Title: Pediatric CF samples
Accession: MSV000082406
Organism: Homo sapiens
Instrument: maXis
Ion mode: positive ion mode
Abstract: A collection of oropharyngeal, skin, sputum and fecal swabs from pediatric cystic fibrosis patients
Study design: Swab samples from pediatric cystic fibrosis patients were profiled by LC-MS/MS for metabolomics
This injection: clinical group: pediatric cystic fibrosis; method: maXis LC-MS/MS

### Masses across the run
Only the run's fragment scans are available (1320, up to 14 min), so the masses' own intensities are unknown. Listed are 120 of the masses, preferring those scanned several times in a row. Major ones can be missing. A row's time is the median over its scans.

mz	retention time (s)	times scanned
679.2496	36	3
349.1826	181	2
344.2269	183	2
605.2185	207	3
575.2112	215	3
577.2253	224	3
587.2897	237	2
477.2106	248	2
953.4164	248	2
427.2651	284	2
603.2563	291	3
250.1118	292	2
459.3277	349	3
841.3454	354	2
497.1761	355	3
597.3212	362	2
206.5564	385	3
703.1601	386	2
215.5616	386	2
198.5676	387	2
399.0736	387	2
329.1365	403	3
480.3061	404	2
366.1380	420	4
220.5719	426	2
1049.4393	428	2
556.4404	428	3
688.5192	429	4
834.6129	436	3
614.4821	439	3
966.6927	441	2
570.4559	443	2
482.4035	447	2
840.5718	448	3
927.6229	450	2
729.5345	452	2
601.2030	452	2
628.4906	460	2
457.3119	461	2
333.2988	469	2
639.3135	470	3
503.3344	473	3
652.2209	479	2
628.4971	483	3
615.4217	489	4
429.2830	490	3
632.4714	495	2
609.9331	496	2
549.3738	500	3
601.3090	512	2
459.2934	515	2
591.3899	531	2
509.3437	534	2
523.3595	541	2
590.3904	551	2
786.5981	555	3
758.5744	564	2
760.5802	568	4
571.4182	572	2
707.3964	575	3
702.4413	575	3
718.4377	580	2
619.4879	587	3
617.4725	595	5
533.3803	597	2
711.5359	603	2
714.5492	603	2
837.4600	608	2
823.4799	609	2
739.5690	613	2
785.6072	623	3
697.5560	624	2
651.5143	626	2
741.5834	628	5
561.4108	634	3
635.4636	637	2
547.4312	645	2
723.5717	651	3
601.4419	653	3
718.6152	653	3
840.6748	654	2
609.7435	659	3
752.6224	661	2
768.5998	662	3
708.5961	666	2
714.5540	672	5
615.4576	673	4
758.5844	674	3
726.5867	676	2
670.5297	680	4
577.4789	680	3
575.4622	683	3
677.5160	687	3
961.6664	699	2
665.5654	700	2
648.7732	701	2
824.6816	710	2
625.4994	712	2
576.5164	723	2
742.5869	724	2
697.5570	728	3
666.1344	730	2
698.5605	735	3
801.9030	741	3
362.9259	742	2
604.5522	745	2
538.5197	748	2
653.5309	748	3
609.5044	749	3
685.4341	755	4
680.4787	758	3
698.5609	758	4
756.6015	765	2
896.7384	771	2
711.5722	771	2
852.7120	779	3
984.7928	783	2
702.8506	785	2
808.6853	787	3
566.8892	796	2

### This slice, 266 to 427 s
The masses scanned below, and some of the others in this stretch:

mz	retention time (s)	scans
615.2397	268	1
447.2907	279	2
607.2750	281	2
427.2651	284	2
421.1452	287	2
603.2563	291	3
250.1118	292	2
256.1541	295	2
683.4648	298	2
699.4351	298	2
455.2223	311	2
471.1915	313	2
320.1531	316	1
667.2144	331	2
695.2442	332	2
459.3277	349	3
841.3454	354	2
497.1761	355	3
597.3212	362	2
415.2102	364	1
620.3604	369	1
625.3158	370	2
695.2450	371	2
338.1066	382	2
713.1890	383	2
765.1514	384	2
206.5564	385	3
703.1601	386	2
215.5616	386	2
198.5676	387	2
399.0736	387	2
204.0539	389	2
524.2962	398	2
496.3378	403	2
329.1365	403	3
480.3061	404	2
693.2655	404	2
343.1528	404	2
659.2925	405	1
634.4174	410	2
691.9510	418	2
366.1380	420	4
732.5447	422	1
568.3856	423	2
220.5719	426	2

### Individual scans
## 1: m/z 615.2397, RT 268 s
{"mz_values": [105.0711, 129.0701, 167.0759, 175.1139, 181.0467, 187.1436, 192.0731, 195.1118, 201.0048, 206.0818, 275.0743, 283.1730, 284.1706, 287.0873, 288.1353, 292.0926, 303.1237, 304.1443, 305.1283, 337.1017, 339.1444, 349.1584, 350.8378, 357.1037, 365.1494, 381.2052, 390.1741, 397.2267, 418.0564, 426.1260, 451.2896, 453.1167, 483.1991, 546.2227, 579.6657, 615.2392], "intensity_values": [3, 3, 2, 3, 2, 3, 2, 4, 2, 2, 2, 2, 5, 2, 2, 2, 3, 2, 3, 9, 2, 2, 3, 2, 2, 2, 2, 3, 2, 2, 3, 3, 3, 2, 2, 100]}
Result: Neutral losses: C5H8O4 to 483.1991. By mass alone: 129.0701 C10H9+.

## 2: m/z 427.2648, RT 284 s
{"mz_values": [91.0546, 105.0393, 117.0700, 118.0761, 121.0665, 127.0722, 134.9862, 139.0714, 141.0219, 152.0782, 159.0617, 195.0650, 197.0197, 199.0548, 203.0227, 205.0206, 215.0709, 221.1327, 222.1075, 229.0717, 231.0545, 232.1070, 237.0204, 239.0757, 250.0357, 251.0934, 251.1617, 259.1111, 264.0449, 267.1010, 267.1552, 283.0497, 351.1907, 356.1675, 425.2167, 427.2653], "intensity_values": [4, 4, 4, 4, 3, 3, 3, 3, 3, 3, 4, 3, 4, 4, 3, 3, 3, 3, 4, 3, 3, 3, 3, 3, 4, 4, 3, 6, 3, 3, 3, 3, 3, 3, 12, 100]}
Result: By mass alone: 117.0700 C9H9+, 91.0546 C7H7+. Often a marker: 91.0546 (benzyl or tropylium); isomers are possible.

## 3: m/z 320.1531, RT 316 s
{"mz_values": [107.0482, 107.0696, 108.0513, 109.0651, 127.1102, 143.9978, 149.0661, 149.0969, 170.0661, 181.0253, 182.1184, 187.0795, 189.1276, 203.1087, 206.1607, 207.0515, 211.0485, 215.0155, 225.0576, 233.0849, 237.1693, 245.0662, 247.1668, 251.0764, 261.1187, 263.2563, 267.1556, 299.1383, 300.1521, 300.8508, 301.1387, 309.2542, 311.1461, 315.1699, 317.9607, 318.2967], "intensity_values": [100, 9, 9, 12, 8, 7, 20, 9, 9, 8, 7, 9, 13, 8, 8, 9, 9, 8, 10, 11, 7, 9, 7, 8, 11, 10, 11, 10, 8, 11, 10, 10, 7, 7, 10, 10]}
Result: By mass alone: 109.0651 C7H9O+, 107.0696 C4H11O3+.

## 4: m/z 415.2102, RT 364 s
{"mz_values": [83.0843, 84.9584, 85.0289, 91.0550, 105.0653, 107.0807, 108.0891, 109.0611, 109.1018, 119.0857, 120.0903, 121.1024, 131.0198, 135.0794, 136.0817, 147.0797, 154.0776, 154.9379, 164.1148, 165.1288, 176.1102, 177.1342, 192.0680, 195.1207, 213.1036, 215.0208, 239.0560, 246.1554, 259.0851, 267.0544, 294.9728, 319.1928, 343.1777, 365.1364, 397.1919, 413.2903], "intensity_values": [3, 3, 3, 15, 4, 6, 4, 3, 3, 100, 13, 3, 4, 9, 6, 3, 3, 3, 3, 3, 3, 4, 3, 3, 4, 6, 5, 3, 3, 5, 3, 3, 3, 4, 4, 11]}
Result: Composition C24H31O6+; not identified further. Confidence 0.98.
Assigned peaks:
- m/z 135.0794 C9H11O+
- m/z 119.0857 C9H11+

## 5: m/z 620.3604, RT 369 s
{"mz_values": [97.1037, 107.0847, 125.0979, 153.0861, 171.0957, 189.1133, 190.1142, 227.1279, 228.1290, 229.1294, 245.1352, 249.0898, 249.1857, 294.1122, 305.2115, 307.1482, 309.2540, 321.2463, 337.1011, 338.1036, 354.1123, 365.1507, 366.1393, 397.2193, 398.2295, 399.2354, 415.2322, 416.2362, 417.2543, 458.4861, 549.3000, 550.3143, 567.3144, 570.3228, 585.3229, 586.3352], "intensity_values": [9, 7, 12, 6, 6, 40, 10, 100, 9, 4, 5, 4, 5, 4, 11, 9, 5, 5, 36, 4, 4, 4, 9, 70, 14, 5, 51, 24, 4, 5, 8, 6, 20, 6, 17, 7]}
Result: Composition C30H54NO12+; not identified further. Confidence 0.99.
Assigned peaks:
- m/z 585.3229 C30H49O11+
- m/z 570.3228 C29H48NO10+
- m/z 567.3144 C30H47O10+
- m/z 415.2322 C21H35O8+
- m/z 398.2295 C21H34O7+•
- m/z 397.2193 C21H33O7+
- m/z 366.1393 C14H24NO10+
- m/z 307.1482 C24H19+
- m/z 305.2115 C19H29O3+
- m/z 294.1122 C18H16NO3+
- m/z 249.0898 C17H13O2+
- m/z 227.1279 C12H19O4+
- m/z 189.1133 C12H15NO+•
- m/z 107.0847 C8H11+

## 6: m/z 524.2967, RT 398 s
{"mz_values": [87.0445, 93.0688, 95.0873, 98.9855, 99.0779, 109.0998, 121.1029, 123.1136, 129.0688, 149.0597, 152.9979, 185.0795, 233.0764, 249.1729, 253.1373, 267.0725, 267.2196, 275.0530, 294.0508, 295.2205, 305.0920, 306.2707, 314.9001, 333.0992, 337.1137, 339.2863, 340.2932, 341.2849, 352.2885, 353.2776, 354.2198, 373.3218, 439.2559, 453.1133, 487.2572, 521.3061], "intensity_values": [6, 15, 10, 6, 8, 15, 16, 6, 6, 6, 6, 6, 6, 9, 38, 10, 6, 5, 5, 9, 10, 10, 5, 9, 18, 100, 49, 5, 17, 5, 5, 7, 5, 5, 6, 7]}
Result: Composition C24H47NO9P+; not identified further. A better scan would help confirm this.

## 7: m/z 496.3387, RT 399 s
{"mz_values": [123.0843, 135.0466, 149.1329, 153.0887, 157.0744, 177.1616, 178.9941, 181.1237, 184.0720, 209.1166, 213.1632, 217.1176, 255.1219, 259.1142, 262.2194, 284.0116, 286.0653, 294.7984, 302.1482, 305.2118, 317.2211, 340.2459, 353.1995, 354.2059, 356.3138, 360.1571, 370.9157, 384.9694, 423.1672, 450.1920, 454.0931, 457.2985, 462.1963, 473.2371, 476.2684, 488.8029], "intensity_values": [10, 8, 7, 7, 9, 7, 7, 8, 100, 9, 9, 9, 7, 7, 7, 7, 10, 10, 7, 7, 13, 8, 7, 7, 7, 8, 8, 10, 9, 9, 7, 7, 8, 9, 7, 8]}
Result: Best ion formula, uncertain: C24H51NO7P+. Confidence 0.85. Class: Glycerophospholipids.
Assigned peaks:
- m/z 356.3138 C21H42NO3+
- m/z 213.1632 C16H21+
- m/z 209.1166 C12H17O3+
- m/z 184.0720 C5H15NO4P+
- m/z 149.1329 C11H17+

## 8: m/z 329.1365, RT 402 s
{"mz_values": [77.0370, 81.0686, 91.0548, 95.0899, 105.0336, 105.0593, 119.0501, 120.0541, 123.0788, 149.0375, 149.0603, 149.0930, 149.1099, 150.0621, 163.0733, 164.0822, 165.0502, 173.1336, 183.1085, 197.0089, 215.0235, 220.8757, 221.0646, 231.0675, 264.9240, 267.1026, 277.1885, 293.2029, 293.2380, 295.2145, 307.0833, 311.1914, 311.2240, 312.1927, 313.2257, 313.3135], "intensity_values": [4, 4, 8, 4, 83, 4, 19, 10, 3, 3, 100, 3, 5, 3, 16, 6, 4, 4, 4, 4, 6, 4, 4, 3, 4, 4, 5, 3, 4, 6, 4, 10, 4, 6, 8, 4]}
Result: Likely formula C19H20O5 ([M+H]+, ion C19H21O5+). Confidence 0.95.
Assigned peaks:
- m/z 149.0603 C9H9O2+
- m/z 105.0336 C7H5O+
- m/z 91.0548 C7H7+

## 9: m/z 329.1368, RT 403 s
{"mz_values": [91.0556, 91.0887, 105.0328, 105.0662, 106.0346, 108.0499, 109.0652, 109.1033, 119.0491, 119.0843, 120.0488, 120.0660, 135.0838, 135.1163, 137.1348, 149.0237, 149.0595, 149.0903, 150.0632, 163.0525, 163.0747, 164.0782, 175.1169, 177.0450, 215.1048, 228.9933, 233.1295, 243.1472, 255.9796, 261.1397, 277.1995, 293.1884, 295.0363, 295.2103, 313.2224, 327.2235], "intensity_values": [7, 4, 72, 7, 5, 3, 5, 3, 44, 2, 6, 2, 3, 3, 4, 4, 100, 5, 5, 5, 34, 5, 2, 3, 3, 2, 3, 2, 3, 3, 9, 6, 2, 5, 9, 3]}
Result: Tentatively 2-(2-benzoyloxyethoxy)ethyl 4-methylbenzoate, Cc1ccc(C(=O)OCCOCCOC(=O)c2ccccc2)cc1 (C19H20O5, [M+H]+). Confidence 0.57. Class: Benzene and substituted derivatives.
Assigned peaks:
- m/z 163.0747 C10H11O2+
- m/z 149.0595 C9H9O2+
- m/z 119.0491 C8H7O+
- m/z 109.0652 C7H9O+
- m/z 105.0328 C7H5O+
Ranked candidates for C19H20O5 [M+H]+:
- 2-(2-benzoyloxyethoxy)ethyl 4-methylbenzoate, Cc1ccc(C(=O)OCCOCCOC(=O)c2ccccc2)cc1 (57%)
- other (43%)

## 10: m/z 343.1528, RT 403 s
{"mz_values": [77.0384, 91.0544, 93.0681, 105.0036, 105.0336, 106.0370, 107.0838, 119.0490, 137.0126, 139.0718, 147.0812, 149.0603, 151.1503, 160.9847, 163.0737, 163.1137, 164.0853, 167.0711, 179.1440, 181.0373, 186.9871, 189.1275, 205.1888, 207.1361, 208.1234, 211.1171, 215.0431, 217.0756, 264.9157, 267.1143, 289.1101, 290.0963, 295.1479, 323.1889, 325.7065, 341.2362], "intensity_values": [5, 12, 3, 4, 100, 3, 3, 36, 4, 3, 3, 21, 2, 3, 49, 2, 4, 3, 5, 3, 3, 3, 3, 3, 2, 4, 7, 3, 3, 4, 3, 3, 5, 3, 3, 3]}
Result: Likely Di(propylene glycol) dibenzoate, CC(COCC(C)OC(=O)c1ccccc1)OC(=O)c1ccccc1 or a close isomer (C20H22O5, [M+H]+). Confidence 0.86.
Assigned peaks:
- m/z 119.0490 C8H7O+
- m/z 105.0336 C7H5O+
- m/z 91.0544 C7H7+
- m/z 77.0384 C6H5+
Ranked candidates for C20H22O5 [M+H]+:
- Di(propylene glycol) dibenzoate, CC(COCC(C)OC(=O)c1ccccc1)OC(=O)c1ccccc1 (44%)
- 2-(2-benzoyloxypropoxy)propyl benzoate, CC(COC(=O)c1ccccc1)OCC(C)OC(=O)c1ccccc1 (10%)
- 3-(3-benzoyloxypropoxy)propyl benzoate, O=C(OCCCOCCCOC(=O)c1ccccc1)c1ccccc1 (8%)
- 2-(1-benzoyloxypropan-2-yloxy)propyl benzoate, CC(COC(=O)c1ccccc1)OC(C)COC(=O)c1ccccc1 (3%)
- other (35%)

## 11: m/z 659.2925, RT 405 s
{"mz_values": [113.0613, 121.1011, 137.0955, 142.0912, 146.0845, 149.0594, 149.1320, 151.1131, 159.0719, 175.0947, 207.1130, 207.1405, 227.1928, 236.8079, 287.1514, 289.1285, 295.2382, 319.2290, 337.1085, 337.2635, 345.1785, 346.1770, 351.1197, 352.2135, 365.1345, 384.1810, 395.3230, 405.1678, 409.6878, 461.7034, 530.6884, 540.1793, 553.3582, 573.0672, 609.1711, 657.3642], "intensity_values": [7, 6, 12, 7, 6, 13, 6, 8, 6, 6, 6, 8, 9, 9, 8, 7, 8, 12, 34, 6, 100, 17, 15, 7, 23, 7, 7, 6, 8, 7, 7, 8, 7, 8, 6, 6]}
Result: By mass alone: 149.1320 C11H17+, 121.1011 C9H13+.

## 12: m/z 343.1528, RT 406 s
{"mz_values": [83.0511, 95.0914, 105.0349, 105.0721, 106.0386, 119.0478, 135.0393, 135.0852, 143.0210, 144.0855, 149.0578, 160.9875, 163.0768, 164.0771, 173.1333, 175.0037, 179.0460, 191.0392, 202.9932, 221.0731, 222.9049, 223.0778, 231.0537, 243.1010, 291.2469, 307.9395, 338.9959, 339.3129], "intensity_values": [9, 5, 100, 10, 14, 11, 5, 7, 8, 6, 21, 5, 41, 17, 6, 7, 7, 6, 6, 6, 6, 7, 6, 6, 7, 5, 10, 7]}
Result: Composition C20H23O5+; not identified further.

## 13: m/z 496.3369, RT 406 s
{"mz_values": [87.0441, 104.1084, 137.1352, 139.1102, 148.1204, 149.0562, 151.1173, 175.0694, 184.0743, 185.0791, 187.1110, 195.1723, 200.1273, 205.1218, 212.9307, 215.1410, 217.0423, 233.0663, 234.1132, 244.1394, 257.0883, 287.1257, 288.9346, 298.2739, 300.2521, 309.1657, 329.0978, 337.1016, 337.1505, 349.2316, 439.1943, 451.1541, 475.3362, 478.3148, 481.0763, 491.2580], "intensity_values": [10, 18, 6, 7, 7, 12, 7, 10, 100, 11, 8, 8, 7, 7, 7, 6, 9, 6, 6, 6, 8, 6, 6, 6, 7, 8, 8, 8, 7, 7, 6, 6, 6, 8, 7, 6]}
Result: Composition C24H51NO7P+; not identified further. Confidence 0.98. Class: Glycerophospholipids.
Assigned peaks:
- m/z 300.2521 C17H34NO3+
- m/z 298.2739 C18H36NO2+
- m/z 287.1257 C10H24O7P+
- m/z 205.1218 C13H17O2+
- m/z 200.1273 C10H18NO3+
- m/z 187.1110 C13H15O+
- m/z 87.0441 C4H7O2+

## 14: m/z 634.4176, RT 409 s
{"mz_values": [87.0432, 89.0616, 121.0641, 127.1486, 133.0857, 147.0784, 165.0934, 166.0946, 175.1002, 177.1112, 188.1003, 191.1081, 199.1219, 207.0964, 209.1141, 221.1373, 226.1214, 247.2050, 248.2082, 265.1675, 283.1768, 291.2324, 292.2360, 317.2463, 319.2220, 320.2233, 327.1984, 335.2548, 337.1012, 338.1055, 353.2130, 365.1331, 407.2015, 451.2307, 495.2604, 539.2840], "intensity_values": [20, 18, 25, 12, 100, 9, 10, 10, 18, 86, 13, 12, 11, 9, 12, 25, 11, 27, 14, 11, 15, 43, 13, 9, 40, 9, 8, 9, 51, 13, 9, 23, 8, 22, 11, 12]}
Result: By mass alone: 133.0857 C6H13O3+, 87.0432 C4H7O2+. Often a marker: 133.0857 (polyethylene glycol unit); isomers are possible.

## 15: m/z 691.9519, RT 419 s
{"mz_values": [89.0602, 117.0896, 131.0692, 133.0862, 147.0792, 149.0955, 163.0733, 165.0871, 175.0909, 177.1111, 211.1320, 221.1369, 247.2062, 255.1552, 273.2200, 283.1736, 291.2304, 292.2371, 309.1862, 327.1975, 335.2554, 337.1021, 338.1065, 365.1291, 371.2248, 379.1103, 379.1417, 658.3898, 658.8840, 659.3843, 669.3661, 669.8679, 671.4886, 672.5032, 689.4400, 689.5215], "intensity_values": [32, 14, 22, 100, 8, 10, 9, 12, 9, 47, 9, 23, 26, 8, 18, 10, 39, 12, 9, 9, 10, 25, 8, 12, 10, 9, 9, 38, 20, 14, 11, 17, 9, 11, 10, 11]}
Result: By mass alone: 133.0862 C6H13O3+, 89.0602 C4H9O2+. Often a marker: 133.0862 (polyethylene glycol unit), 89.0602 (polyethylene glycol unit); isomers are possible.

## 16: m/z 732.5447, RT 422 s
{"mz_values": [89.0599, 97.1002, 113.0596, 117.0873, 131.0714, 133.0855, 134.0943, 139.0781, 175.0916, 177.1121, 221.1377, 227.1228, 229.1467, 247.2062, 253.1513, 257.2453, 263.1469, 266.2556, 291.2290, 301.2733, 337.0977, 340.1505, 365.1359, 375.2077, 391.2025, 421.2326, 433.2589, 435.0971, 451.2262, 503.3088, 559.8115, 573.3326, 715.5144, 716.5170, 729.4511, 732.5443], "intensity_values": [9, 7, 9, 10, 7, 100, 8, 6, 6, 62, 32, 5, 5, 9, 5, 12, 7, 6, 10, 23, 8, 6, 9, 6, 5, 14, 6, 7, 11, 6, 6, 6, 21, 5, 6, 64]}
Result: Likely formula C36H74O13 ([M+NH4]+, ion C36H78NO13+). Confidence 0.91. Class: Organooxygen compounds.
Assigned peaks:
- m/z 732.5443 precursor
- m/z 715.5144 C36H75O13+
- m/z 337.0977 C9H21O13+
- m/z 301.2733 C18H37O3+
- m/z 263.1469 C12H23O6+
- m/z 247.2062 C17H27O+
- m/z 221.1377 C10H21O5+
- m/z 177.1121 C8H17O4+
- m/z 133.0855 C6H13O3+
- m/z 113.0596 C6H9O2+
- m/z 97.1002 C7H13+
- m/z 89.0599 C4H9O2+
Ranked candidates for C36H74O13 [M+NH4]+:
- CCCCCCCCCCCCOCCOCCOCCOCCOCCOCCOCCOCCOCCOCCOCCOCCO (45%)
- CCCCCCCOCCOCCOCCOCCOCCOCCOCCOCCOCCOCCOCCOCCOCCCCC (5%)
- CCCCCCOCCOCCOCCOCCOCCOCCOCCOCCOCCOCCOCCOCCOCCCCCC (4%)
- other (46%)

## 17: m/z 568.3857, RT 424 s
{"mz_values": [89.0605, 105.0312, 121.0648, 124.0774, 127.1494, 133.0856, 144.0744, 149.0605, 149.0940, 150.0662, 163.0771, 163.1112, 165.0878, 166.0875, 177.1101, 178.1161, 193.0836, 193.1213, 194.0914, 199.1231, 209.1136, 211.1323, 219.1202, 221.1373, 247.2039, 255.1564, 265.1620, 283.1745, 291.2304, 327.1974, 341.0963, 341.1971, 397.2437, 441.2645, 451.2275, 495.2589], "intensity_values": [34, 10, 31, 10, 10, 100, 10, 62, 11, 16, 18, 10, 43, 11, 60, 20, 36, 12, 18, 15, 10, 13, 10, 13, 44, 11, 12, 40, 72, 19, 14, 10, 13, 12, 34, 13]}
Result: By mass alone: 133.0856 C6H13O3+, 121.0648 C8H9O+. Often a marker: 133.0856 (polyethylene glycol unit); isomers are possible.

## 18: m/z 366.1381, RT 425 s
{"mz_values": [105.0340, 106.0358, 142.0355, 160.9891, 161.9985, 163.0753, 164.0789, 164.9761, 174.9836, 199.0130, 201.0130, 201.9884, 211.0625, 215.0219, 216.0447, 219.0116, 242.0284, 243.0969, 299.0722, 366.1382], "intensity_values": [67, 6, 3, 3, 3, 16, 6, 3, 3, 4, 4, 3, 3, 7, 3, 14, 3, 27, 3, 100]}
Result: Best ion formula, uncertain: C14H24NO10+. Possibly formed in the source. Confidence 0.63.
Assigned peaks:
- m/z 366.1382 precursor
- m/z 163.0753 C10H11O2+
- m/z 105.0340 C7H5O+

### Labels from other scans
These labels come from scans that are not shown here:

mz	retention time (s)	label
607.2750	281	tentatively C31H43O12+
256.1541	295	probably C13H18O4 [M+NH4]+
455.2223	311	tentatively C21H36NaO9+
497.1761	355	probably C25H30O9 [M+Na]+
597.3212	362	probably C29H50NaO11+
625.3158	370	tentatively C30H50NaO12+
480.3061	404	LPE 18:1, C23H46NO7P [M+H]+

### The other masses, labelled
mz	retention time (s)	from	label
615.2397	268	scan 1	unknown
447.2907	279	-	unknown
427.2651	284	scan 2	unknown
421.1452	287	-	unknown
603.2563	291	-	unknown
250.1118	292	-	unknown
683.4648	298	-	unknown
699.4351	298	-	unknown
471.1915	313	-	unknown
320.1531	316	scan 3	unknown
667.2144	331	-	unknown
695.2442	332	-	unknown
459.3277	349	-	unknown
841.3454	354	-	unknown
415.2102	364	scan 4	C24H31O6+
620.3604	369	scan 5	C30H54NO12+
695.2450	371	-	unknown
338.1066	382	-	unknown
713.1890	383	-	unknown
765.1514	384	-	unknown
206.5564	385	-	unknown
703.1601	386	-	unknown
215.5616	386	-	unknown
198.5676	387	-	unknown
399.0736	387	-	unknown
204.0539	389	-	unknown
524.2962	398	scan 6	probably C24H47NO9P+
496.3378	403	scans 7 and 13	tentatively C24H51NO7P+
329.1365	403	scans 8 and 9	tentatively 2-(2-benzoyloxyethoxy)ethyl 4-methylbenzoate, C19H20O5 [M+H]+, usually a lab contaminant
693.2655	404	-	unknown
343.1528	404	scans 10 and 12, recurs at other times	likely Di(propylene glycol) dibenzoate or an isomer, C20H22O5 [M+H]+, usually a lab contaminant (perhaps background, or a peak's tail)
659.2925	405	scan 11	unknown
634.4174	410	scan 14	unknown
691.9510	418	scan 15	unknown
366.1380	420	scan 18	tentatively C14H24NO10+
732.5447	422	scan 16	probably C36H74O13 [M+NH4]+
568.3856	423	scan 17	unknown
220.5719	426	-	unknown